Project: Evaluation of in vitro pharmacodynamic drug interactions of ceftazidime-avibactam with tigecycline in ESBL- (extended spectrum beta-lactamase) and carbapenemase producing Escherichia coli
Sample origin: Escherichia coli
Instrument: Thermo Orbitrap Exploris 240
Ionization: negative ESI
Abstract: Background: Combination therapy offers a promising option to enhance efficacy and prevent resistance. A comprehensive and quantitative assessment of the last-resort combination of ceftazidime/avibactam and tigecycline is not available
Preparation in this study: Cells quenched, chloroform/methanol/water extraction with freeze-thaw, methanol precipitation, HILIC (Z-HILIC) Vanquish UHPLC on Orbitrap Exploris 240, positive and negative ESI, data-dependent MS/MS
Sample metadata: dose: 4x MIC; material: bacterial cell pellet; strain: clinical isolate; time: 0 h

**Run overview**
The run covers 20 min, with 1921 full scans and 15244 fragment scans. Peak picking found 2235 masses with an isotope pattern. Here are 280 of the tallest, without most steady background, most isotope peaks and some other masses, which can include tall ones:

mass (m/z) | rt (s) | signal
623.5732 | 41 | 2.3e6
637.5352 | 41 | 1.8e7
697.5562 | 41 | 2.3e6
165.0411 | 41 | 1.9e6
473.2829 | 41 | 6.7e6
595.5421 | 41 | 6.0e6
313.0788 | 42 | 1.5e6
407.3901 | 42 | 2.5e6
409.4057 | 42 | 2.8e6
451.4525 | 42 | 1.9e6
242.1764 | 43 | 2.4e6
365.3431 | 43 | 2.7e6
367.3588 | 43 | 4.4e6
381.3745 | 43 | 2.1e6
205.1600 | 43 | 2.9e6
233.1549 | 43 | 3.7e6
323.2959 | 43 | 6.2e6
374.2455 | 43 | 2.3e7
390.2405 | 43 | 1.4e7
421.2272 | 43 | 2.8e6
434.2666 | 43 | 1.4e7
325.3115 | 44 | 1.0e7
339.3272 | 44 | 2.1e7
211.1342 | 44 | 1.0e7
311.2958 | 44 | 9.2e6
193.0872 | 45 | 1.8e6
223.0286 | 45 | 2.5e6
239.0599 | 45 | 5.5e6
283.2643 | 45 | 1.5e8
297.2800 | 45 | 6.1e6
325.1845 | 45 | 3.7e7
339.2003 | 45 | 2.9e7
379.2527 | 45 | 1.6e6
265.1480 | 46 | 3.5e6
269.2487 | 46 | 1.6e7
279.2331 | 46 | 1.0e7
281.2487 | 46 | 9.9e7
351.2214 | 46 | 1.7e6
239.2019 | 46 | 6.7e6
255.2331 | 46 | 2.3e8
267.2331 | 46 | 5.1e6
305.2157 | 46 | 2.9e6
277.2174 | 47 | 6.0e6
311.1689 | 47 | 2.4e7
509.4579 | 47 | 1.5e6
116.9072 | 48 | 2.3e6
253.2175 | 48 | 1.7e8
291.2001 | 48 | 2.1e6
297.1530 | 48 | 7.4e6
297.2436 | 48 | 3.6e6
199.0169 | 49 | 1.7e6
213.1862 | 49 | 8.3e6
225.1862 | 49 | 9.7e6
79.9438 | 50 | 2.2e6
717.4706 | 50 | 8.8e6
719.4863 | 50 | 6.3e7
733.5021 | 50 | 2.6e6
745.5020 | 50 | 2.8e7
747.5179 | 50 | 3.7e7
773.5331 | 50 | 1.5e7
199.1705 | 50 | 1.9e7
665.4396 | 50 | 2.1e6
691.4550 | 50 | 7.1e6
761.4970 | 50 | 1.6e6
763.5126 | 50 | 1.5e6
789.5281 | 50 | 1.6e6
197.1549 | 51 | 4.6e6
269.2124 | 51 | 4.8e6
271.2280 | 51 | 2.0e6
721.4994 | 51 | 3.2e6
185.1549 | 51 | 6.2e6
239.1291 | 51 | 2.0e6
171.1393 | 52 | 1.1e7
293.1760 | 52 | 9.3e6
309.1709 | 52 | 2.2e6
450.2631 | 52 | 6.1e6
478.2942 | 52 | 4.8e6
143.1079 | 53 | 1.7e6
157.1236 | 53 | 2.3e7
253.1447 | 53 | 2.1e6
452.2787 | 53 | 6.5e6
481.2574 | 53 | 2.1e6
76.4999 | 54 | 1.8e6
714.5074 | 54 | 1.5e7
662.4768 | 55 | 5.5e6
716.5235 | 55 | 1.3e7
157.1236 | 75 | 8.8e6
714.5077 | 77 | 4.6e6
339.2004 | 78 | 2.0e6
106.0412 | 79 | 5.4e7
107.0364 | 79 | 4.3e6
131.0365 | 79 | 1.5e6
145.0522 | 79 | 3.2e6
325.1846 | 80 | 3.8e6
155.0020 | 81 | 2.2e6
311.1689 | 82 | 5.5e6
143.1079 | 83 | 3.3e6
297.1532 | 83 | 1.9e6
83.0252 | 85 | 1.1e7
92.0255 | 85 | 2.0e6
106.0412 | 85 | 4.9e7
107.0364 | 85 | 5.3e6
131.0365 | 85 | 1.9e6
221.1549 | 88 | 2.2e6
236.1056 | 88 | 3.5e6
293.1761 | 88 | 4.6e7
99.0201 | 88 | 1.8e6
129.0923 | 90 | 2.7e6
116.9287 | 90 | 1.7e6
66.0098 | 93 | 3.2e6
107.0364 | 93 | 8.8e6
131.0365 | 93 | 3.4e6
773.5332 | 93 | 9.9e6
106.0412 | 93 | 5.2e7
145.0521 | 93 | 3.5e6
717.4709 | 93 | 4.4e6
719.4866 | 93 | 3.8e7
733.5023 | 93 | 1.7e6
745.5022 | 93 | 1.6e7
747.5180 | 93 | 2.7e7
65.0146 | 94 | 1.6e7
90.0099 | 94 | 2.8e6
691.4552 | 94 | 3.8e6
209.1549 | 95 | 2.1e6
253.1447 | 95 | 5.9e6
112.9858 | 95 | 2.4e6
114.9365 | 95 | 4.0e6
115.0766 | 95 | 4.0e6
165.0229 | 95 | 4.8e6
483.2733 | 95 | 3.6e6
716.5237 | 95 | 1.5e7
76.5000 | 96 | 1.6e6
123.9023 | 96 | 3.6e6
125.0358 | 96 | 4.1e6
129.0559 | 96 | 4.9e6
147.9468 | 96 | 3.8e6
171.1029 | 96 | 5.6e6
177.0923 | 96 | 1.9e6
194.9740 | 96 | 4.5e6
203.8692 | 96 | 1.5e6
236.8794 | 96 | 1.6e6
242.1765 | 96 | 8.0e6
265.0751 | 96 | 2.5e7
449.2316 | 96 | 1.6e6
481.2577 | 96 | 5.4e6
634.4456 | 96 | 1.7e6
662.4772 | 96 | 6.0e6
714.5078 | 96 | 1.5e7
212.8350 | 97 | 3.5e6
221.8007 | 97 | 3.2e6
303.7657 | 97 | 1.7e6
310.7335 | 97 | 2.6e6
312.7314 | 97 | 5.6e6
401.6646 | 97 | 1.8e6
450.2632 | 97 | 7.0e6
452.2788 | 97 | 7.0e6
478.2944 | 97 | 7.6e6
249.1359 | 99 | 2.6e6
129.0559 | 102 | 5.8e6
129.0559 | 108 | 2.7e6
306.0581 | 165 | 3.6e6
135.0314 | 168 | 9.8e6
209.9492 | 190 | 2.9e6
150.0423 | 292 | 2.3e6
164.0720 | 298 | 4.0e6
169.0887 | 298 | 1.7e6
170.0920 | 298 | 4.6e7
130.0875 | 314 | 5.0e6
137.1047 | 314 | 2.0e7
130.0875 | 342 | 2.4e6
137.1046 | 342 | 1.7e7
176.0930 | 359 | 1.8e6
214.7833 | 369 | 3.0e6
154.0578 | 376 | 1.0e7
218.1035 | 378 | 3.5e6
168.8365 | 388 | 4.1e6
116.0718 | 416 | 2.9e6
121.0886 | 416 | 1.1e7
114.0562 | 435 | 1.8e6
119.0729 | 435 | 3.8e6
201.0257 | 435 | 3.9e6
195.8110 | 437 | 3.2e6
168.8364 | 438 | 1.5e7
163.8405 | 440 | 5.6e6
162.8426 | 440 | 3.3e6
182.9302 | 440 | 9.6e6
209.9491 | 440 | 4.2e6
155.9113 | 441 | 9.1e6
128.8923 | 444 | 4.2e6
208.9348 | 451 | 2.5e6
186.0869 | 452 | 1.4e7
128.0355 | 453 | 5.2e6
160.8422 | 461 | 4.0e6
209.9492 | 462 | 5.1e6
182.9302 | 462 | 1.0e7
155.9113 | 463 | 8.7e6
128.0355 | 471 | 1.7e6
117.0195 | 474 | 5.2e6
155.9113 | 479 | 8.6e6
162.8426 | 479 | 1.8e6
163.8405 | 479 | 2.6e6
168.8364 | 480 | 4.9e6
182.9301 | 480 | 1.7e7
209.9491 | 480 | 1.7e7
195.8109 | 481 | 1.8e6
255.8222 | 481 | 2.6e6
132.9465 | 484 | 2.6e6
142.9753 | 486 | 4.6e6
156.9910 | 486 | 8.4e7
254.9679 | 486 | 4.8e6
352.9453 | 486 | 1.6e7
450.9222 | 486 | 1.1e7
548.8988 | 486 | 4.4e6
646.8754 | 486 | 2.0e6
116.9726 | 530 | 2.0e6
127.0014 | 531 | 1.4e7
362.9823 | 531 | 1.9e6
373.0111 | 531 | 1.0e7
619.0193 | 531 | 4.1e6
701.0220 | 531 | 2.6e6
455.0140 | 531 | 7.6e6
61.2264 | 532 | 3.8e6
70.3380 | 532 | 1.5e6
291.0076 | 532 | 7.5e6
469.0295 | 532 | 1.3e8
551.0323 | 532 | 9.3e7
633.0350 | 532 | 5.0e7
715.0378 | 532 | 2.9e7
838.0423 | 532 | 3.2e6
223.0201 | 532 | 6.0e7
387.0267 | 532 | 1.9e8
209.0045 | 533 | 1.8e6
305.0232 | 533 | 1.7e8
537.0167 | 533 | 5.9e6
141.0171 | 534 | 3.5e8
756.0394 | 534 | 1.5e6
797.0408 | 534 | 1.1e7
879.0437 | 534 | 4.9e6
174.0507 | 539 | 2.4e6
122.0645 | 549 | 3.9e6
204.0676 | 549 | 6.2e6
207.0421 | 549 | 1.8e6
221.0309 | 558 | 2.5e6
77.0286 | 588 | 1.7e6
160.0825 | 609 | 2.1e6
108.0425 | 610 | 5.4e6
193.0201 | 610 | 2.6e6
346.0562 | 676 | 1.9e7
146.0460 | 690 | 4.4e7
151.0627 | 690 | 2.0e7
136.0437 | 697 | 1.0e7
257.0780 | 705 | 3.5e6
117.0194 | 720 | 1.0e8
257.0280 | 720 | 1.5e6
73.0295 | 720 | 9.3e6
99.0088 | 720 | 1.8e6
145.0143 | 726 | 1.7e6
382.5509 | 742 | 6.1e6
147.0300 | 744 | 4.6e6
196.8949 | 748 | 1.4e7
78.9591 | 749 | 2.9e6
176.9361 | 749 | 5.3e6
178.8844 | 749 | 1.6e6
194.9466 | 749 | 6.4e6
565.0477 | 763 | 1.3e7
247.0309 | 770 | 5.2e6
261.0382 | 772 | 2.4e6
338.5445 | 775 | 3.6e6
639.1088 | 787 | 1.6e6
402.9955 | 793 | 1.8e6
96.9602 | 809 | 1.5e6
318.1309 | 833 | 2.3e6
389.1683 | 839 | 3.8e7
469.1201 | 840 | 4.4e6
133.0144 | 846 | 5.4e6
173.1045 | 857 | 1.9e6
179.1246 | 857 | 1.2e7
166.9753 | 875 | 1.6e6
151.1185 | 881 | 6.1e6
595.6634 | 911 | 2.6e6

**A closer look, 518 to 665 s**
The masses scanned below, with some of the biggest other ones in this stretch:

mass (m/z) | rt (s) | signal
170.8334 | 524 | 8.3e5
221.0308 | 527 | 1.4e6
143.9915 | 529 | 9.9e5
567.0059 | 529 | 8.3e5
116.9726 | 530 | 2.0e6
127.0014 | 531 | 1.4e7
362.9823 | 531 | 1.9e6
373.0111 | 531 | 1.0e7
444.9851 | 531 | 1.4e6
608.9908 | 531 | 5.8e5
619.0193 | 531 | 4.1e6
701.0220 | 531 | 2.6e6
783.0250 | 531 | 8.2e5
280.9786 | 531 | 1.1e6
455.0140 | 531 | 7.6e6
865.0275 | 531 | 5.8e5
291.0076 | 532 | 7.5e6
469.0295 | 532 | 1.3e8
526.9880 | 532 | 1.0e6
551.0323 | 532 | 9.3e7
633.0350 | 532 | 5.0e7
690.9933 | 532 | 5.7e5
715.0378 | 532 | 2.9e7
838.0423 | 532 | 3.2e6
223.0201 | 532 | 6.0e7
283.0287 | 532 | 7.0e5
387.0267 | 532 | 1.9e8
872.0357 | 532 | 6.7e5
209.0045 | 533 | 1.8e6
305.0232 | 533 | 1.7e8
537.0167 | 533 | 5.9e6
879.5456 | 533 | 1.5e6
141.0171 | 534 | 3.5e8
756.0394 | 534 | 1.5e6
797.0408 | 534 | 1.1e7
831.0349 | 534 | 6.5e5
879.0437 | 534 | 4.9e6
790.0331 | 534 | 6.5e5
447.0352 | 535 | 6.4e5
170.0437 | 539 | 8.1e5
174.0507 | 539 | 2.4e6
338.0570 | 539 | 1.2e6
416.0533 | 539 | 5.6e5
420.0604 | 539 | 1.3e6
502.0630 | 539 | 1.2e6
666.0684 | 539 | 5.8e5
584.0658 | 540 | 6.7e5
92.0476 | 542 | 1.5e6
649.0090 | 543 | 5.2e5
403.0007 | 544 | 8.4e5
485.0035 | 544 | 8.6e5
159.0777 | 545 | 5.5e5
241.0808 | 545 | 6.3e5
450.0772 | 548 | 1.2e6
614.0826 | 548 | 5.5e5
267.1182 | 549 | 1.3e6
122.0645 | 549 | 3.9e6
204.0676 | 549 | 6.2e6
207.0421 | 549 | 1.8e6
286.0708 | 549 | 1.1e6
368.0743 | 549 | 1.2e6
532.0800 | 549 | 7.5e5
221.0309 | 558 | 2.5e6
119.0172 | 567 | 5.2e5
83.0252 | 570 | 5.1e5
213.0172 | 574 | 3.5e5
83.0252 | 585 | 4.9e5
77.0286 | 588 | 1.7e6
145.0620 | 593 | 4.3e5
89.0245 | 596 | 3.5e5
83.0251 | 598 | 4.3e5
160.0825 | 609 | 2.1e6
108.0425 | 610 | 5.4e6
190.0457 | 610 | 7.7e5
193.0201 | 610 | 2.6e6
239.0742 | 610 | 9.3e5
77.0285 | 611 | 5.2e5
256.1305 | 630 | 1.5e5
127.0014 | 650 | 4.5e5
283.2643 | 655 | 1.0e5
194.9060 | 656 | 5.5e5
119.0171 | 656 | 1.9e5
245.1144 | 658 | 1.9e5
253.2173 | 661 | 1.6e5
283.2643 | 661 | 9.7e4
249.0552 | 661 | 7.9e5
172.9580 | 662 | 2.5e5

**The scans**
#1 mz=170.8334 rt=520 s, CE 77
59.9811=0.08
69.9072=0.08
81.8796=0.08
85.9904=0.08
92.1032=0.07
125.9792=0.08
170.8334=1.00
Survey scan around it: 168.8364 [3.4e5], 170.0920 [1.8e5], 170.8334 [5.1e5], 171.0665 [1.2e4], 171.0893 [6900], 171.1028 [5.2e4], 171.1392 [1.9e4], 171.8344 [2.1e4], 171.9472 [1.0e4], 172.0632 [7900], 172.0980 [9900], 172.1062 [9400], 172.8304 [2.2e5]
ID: Reads as inorganic or metal-containing ion. Confidence 0.65.

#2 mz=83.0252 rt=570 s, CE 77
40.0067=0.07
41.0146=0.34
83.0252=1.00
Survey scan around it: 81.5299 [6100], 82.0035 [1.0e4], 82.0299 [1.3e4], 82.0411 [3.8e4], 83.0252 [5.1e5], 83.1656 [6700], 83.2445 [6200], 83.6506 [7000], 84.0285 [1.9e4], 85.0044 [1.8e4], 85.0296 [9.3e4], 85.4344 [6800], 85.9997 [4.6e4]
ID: C3H3N2O-; most likely C3H4N2O as [M-H]-. No structure assigned. Confidence 0.98.
Structure candidates for C3H4N2O [M-H]-, most likely first:
N-cyanoacetamide, CC(=O)NC#N, p=45%
other, p=55%

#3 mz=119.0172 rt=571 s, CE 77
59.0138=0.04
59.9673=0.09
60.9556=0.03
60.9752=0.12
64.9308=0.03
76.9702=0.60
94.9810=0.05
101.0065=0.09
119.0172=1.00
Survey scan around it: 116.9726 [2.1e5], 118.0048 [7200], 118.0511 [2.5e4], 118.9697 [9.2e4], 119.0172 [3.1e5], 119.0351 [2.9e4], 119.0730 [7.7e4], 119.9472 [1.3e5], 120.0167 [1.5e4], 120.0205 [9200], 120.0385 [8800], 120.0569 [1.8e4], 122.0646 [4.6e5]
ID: Fragment formulas: 101.0065 C4H5OS-, 76.9702 CHO2S-, 60.9752 CHOS-, 59.0138 C2H3O2-. Best ion formula, uncertain: C4H7O2S-. Confidence 0.51. Class: Sulfonyls.

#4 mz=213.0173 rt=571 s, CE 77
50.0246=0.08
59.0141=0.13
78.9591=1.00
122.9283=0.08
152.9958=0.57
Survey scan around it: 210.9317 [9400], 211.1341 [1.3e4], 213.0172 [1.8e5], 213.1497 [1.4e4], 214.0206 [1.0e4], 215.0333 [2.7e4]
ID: Ion formula C5H10O7P-; adduct and structure open. Confidence 1.00. Class: Glycerophospholipids.

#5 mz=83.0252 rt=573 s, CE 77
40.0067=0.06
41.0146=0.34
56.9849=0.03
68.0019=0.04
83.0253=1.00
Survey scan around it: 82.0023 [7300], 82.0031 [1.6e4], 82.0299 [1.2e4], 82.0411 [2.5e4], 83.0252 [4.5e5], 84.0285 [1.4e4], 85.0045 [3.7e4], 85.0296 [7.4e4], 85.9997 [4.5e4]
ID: C3H3N2O-; most likely C3H4N2O as [M-H]-. No structure assigned. Confidence 0.99.
Structure candidates for C3H4N2O [M-H]-, most likely first:
N-cyanoacetamide, CC(=O)NC#N, p=43%
other, p=57%

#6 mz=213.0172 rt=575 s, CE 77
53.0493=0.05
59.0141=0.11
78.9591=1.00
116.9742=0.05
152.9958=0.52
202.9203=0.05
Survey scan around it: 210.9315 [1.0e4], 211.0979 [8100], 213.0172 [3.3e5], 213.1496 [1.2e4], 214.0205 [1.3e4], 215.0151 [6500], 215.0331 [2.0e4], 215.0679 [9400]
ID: Peaks explained: 152.9958 C3H6O5P-, 116.9742 C3H2O3P-, 78.9591 O3P-, 59.0141 C2H3O2-. Ion formula C5H10O7P-; adduct and structure open. Confidence 1.00. Class: Glycerophospholipids.

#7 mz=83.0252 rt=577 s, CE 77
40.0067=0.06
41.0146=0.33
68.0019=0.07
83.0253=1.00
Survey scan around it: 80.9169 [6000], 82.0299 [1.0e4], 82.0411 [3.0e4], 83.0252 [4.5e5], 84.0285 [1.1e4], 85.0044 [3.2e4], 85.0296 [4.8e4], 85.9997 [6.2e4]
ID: C3H3N2O-; most likely C3H4N2O as [M-H]-. No structure assigned. Confidence 0.99.
Structure candidates for C3H4N2O [M-H]-, most likely first:
N-cyanoacetamide, CC(=O)NC#N, p=43%
other, p=57%

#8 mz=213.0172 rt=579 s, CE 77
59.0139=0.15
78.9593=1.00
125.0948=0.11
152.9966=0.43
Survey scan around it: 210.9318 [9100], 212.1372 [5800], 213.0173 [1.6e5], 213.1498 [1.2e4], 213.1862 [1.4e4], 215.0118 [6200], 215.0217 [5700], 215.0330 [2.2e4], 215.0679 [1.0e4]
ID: Peaks explained: 152.9966 C3H6O5P-, 78.9593 O3P-, 59.0139 C2H3O2-. Ion formula C5H10O7P-; adduct and structure open. Confidence 1.00. Class: Glycerophospholipids.

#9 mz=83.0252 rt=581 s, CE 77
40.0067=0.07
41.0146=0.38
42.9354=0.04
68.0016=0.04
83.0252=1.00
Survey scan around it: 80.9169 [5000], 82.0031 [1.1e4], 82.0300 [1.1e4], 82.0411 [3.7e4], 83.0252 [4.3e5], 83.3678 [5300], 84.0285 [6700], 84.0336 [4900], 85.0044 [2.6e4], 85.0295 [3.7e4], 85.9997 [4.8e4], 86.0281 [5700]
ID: C3H3N2O-; most likely C3H4N2O as [M-H]-. No structure assigned. Confidence 0.99.
Structure candidates for C3H4N2O [M-H]-, most likely first:
N-cyanoacetamide, CC(=O)NC#N, p=43%
other, p=57%

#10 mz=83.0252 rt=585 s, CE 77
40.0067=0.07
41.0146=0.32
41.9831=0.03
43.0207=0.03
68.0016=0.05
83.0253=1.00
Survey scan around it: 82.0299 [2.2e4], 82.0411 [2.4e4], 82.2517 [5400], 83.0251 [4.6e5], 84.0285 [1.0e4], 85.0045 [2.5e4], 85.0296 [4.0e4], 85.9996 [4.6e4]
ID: C3H3N2O-; most likely C3H4N2O as [M-H]-. No structure assigned. Confidence 0.98.
Structure candidates for C3H4N2O [M-H]-, most likely first:
N-cyanoacetamide, CC(=O)NC#N, p=43%
other, p=57%

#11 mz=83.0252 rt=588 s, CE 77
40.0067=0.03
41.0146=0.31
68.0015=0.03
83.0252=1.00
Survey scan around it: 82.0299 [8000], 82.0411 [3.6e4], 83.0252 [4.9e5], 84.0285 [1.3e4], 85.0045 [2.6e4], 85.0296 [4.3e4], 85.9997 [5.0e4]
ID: C3H3N2O-; most likely C3H4N2O as [M-H]-. No structure assigned. Confidence 0.99.
Structure candidates for C3H4N2O [M-H]-, most likely first:
N-cyanoacetamide, CC(=O)NC#N, p=43%
other, p=57%

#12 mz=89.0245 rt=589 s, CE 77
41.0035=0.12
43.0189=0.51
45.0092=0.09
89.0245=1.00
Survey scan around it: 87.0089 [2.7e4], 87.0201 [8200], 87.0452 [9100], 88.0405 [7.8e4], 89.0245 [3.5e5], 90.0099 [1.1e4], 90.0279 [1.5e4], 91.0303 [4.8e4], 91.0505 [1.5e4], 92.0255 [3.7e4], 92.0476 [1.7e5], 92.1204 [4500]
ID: Assigned product ions: 43.0189 C2H3O-, 41.0035 C2HO-. Ion formula C3H5O3-; adduct and structure open. Confidence 1.00.

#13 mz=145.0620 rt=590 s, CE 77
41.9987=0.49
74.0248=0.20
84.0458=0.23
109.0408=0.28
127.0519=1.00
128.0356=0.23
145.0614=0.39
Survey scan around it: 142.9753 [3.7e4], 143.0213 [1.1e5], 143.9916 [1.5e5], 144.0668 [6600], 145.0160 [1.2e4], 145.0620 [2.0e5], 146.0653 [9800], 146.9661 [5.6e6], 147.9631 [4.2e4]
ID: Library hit: Glutamine; C5H10N2O3; [M-H]-; N=C(O)CCC(N)C(=O)O. The spectrum does not separate it from Ala-gly (CC(N)C(O)=NCC(=O)O). (Organic acids and derivatives / Carboxylic acids and derivatives)

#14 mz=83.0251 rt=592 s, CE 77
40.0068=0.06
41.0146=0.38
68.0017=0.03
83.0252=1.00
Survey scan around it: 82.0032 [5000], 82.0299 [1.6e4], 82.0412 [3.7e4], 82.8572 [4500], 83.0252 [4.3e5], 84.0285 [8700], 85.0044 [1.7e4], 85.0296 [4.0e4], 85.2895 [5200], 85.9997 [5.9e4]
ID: C3H3N2O-; most likely C3H4N2O as [M-H]-. No structure assigned. Confidence 0.99.
Structure candidates for C3H4N2O [M-H]-, most likely first:
N-cyanoacetamide, CC(=O)NC#N, p=43%
other, p=57%

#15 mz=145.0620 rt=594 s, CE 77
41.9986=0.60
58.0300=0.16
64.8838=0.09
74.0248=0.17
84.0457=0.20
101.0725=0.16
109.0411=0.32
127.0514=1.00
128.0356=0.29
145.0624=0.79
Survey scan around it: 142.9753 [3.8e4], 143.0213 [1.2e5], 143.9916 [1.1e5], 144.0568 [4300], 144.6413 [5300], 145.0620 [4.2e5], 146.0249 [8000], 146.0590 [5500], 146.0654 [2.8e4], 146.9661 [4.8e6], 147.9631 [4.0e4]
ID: Ion formula C5H9N2O3-; adduct and structure open. Confidence 1.00. Class: Carboxylic acids and derivatives.

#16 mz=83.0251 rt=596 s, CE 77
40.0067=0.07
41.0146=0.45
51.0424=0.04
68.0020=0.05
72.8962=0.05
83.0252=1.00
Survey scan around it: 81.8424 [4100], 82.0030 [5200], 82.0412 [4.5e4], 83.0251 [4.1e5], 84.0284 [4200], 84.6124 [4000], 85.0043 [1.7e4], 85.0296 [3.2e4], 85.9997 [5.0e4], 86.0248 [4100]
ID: C3H3N2O-; most likely C3H4N2O as [M-H]-. No structure assigned. Confidence 0.98.
Structure candidates for C3H4N2O [M-H]-, most likely first:
N-cyanoacetamide, CC(=O)NC#N, p=43%
other, p=57%

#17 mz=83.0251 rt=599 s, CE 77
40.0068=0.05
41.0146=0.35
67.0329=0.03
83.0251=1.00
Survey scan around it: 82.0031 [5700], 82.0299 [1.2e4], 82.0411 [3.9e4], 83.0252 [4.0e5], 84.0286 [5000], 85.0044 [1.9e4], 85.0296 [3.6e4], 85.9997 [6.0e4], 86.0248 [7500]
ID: Ion formula C3H3N2O-; adduct and structure open. Confidence 0.96.
Structure candidates for C3H4N2O [M-H]-, most likely first:
1,2-dihydropyrazol-3-one, O=c1cc[nH][nH]1, p=19%
1,3-Dihydroimidazol-2-one, O=c1[nH]cc[nH]1, p=6%
Cyanoacetamide, N#CCC(N)=O, p=3%
other, p=72%

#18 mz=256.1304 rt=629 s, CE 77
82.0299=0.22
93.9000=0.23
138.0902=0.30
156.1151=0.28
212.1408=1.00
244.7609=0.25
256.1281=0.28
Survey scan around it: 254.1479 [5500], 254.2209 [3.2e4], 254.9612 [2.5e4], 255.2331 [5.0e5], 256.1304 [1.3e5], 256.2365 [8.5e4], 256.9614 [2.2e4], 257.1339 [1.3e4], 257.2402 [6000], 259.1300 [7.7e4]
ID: Assigned product ions: 212.1408 C10H18N3O2-, 156.1151 C7H14N3O-. C11H18N3O4-; most likely C11H19N3O4 as [M-H]-. No structure assigned. Confidence 0.91. Class: Carboxylic acids and derivatives.
Structure candidates for C11H19N3O4 [M-H]-, most likely first:
PyroGlu-Lys, NCCCCC(NC(=O)C1CCC(=O)N1)C(=O)O, p=18%
NCCCCC(N)C(=O)N1C(=O)CCC1C(=O)O (in silico), p=4%
other, p=78%

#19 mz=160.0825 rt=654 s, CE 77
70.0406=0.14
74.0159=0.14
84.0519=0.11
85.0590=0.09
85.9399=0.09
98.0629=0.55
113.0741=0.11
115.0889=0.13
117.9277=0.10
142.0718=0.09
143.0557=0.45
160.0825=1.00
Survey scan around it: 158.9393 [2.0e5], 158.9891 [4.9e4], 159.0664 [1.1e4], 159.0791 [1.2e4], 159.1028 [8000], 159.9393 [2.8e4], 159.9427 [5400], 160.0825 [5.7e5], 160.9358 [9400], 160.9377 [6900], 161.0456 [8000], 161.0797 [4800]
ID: Mass differences fit NH3 to 143.0557, H2O to 142.0718.

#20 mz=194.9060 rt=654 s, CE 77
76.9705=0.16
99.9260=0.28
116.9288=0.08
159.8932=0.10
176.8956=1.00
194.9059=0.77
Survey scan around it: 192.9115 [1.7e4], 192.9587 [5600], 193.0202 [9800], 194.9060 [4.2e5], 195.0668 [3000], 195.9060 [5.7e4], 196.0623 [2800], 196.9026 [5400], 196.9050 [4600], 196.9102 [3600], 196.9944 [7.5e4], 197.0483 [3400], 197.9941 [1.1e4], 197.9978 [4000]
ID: Reads as inorganic or metal-containing ion. Confidence 0.80.

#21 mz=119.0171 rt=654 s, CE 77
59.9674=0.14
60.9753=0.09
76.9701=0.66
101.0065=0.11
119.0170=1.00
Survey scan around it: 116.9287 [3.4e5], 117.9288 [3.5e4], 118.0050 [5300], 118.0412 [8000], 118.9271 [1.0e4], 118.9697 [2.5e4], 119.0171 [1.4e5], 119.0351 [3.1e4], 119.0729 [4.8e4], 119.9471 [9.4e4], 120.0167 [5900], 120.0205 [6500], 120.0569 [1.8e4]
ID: Mass differences fit H2O to 101.0065, C3H6 to 76.9701. Best ion formula, uncertain: C4H7O2S-. Confidence 0.51. Class: Sulfonyls.

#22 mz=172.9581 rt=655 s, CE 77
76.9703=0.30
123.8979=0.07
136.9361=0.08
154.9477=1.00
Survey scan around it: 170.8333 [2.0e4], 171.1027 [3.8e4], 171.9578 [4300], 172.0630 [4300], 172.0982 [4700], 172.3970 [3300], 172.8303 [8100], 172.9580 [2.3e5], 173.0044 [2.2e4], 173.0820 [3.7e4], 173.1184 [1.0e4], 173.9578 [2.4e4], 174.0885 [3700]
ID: Mass differences fit H2O to 154.9477. Best ion formula, uncertain: C2H5O5S2-. A better scan would help confirm this. Confidence 0.70.

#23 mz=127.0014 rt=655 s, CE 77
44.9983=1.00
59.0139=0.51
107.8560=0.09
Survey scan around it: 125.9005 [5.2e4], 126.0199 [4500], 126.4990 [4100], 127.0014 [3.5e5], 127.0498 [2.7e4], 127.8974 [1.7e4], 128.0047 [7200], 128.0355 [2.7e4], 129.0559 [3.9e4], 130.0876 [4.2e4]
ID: Probably not a sample metabolite as such: salt cluster ion, C3H4O4Na-. Confidence 0.96.

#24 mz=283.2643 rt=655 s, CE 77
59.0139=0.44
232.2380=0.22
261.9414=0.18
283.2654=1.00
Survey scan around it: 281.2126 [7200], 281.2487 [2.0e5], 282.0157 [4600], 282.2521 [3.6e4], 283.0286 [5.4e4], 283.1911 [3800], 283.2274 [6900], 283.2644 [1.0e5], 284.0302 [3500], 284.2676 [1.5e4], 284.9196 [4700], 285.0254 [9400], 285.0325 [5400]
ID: C18H35O2-; most likely C18H36O2 as [M-H]-. No structure assigned. Confidence 0.78.
Structure candidates for C18H36O2 [M-H]-, most likely first:
Palmityl acetate, CCCCCCCCCCCCCCCCOC(C)=O, p=34%
other, p=66%

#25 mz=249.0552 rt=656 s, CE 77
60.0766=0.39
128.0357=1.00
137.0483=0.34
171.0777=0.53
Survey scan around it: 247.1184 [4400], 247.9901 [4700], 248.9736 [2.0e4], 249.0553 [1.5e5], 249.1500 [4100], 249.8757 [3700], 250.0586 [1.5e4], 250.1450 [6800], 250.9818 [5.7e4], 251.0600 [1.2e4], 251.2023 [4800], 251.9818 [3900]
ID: Fragment formulas: 171.0777 C7H11N2O3-, 128.0357 C5H6NO3-. [M-H]- of C8H14N2O5S; probably gamma-Glutamylcysteine, NC(CCC(=O)NC(CS)C(=O)O)C(=O)O or a near isomer. Confidence 0.90. Class: Carboxylic acids and derivatives.
Structure candidates for C8H14N2O5S [M-H]-, most likely first:
gamma-Glutamylcysteine, NC(CCC(=O)NC(CS)C(=O)O)C(=O)O, p=49%
glutamylcysteine, NC(CCC(=O)O)C(=O)NC(CS)C(=O)O, p=12%
Cys-Glu, NC(CS)C(=O)NC(CCC(=O)O)C(=O)O, p=6%
other, p=33%

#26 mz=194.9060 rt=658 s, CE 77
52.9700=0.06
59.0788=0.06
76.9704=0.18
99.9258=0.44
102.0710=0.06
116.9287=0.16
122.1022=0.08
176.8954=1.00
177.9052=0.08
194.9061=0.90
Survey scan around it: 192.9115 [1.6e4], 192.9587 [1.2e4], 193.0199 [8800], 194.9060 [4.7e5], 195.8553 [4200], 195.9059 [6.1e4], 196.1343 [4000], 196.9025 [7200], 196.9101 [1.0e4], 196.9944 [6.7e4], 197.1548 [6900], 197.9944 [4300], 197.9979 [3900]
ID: Reads as inorganic or metal-containing ion. Confidence 0.80.

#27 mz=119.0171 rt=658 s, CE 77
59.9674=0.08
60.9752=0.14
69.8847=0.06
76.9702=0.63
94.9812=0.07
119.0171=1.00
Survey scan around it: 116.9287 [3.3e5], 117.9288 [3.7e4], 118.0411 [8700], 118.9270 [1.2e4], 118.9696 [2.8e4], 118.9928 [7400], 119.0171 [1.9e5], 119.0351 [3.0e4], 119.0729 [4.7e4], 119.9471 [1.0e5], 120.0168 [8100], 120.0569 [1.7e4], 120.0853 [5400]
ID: Mass differences fit C3H6 to 76.9702. Fragment formulas: 76.9702 CHO2S-, 60.9752 CHOS-. Best ion formula, uncertain: C4H7O2S-. Confidence 0.51. Class: Sulfonyls.

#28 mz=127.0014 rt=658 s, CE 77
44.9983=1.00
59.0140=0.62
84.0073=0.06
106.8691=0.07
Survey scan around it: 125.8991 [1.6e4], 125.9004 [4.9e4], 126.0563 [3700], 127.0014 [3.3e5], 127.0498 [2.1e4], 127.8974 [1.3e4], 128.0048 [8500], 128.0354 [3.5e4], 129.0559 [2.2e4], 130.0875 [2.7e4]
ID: Probably not a sample metabolite as such: salt cluster ion, C3H4O4Na-. A better scan would help confirm this. Confidence 0.95.

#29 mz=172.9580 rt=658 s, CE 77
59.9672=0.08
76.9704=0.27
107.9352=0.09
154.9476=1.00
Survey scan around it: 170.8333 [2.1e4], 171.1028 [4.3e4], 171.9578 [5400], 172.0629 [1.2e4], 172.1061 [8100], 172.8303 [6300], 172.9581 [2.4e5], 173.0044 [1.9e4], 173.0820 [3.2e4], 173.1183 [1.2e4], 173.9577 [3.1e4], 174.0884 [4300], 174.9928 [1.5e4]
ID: Mass differences fit H2O to 154.9476. Best ion formula, uncertain: C2H5O5S2-. A better scan would help confirm this. Confidence 0.87.

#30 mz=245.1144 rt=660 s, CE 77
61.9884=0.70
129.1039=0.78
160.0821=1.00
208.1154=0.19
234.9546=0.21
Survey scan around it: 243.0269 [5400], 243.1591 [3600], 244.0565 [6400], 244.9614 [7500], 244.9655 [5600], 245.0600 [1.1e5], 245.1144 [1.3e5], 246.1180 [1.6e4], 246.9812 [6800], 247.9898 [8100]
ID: Ion formula C10H17N2O5-; adduct and structure open. Confidence 0.93. Class: Carboxylic acids and derivatives.

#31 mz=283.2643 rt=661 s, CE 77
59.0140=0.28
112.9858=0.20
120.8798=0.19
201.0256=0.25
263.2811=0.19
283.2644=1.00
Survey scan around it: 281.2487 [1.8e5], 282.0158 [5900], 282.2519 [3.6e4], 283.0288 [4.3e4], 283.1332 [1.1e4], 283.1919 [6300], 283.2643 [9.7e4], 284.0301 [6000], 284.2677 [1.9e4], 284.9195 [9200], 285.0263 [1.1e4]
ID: C18H35O2-; most likely C18H36O2 as [M-H]-. No structure assigned.

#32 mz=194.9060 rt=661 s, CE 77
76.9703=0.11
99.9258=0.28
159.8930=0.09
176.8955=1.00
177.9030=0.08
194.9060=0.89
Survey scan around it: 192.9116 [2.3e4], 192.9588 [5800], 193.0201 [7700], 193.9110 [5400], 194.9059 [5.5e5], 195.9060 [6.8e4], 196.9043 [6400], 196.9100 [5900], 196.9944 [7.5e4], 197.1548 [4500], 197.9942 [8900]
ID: Reads as inorganic or metal-containing ion. Confidence 0.80.

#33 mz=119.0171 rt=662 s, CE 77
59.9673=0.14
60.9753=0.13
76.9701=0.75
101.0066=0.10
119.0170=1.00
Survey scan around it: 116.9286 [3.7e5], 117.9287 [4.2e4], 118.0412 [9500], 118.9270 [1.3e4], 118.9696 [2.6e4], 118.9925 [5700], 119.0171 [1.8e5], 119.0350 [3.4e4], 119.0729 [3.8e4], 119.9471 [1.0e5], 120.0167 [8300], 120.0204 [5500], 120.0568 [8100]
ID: Mass differences fit H2O to 101.0066, C3H6 to 76.9701. Assigned product ions: 101.0066 C4H5OS-, 76.9701 CHO2S-, 60.9753 CHOS-. Best ion formula, uncertain: C4H7O2S-. Confidence 0.51. Class: Sulfonyls.

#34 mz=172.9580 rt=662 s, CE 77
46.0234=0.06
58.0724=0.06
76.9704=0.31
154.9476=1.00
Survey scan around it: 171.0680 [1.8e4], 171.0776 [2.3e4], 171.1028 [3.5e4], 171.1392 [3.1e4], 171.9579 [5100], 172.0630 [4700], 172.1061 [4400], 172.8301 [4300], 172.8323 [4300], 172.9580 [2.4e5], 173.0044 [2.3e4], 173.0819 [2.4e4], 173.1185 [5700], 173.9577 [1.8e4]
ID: Reads as inorganic or metal-containing ion. Confidence 0.65.

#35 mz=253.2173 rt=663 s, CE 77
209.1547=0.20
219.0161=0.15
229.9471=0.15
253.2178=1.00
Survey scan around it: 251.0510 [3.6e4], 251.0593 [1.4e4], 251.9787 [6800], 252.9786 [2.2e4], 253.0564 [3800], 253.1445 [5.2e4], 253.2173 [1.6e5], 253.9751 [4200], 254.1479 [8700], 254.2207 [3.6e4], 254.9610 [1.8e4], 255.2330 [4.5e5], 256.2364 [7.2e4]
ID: C16H29O2-; most likely C16H30O2 as [M-H]-. No structure assigned.

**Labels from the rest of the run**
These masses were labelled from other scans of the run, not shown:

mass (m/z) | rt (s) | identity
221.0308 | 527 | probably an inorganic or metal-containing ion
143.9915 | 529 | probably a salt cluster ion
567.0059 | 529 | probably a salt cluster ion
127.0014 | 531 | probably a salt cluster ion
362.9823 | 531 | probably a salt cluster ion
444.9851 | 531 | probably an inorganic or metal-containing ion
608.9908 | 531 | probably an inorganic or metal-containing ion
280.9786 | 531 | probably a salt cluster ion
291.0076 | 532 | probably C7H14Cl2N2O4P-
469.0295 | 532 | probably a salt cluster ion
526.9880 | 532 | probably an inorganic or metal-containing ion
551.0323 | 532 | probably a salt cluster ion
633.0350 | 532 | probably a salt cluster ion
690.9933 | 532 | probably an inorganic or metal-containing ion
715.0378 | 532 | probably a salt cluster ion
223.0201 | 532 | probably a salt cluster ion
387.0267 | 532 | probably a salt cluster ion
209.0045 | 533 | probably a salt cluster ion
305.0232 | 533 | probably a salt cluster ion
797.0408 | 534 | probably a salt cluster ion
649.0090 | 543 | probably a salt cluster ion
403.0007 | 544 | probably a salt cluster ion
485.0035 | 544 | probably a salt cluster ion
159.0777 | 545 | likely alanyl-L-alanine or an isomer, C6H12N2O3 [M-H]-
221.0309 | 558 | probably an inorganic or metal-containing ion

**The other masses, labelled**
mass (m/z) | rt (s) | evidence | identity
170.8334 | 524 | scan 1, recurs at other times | probably an inorganic or metal-containing ion (perhaps background, or a peak's tail)
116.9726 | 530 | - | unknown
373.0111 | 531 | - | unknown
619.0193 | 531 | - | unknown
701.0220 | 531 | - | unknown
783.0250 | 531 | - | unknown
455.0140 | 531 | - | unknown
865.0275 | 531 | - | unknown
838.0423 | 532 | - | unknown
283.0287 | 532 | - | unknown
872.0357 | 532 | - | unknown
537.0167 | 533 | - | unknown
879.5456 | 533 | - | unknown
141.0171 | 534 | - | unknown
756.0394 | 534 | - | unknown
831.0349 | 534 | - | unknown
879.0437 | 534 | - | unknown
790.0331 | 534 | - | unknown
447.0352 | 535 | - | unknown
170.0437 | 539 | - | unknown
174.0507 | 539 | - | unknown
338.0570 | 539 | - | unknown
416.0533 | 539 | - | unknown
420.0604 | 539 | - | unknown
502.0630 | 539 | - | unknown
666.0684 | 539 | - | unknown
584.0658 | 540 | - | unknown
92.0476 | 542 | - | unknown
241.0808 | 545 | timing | probably [M-H+CH3COONa]- of the molecule that gives 159.0777 (likely alanyl-L-alanine or an isomer)
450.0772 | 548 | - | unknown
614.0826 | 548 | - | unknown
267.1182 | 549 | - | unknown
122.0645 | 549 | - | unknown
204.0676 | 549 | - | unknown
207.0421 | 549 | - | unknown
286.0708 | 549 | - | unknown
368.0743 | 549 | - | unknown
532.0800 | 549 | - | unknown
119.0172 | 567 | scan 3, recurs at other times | tentatively C4H7O2S- (perhaps background, or a peak's tail)
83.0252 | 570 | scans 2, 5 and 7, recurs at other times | probably C3H4N2O [M-H]- (perhaps background, or a peak's tail)
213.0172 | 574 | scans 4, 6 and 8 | C5H10O7P-
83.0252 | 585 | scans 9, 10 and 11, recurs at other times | probably C3H4N2O [M-H]- (perhaps background, or a peak's tail)
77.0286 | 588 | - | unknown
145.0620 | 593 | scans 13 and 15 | putatively Glutamine or an isomer, C5H10N2O3 [M-H]-
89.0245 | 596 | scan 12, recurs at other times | C3H5O3- (perhaps background, or a peak's tail)
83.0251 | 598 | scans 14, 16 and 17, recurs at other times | probably C3H4N2O [M-H]- (perhaps background, or a peak's tail)
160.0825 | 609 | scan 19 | unknown
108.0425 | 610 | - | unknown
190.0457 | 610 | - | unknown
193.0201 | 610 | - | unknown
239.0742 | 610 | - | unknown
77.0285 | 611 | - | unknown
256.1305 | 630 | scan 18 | probably C11H19N3O4 [M-H]-
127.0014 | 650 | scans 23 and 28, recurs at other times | probably a salt cluster ion (perhaps background, or a peak's tail)
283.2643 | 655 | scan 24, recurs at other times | probably C18H36O2 [M-H]- (perhaps background, or a peak's tail)
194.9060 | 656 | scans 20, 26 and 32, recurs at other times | probably an inorganic or metal-containing ion (perhaps background, or a peak's tail)
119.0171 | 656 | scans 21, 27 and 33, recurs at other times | tentatively C4H7O2S- (perhaps background, or a peak's tail)
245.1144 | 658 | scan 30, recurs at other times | C10H17N2O5- (perhaps background, or a peak's tail)
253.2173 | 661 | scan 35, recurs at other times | probably C16H30O2 [M-H]- (perhaps background, or a peak's tail)
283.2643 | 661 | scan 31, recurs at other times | probably C18H36O2 [M-H]- (perhaps background, or a peak's tail)
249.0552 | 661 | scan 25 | likely gamma-Glutamylcysteine or an isomer, C8H14N2O5S [M-H]-
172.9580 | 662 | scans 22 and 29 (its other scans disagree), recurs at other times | tentatively C2H5O5S2- (perhaps background, or a peak's tail)

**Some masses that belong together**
- At 545 s, 2 masses probably come from one molecule, likely alanyl-L-alanine or an isomer (C6H12N2O3): 159.0777 [M-H]- and 241.0808 [M-H+CH3COONa]-.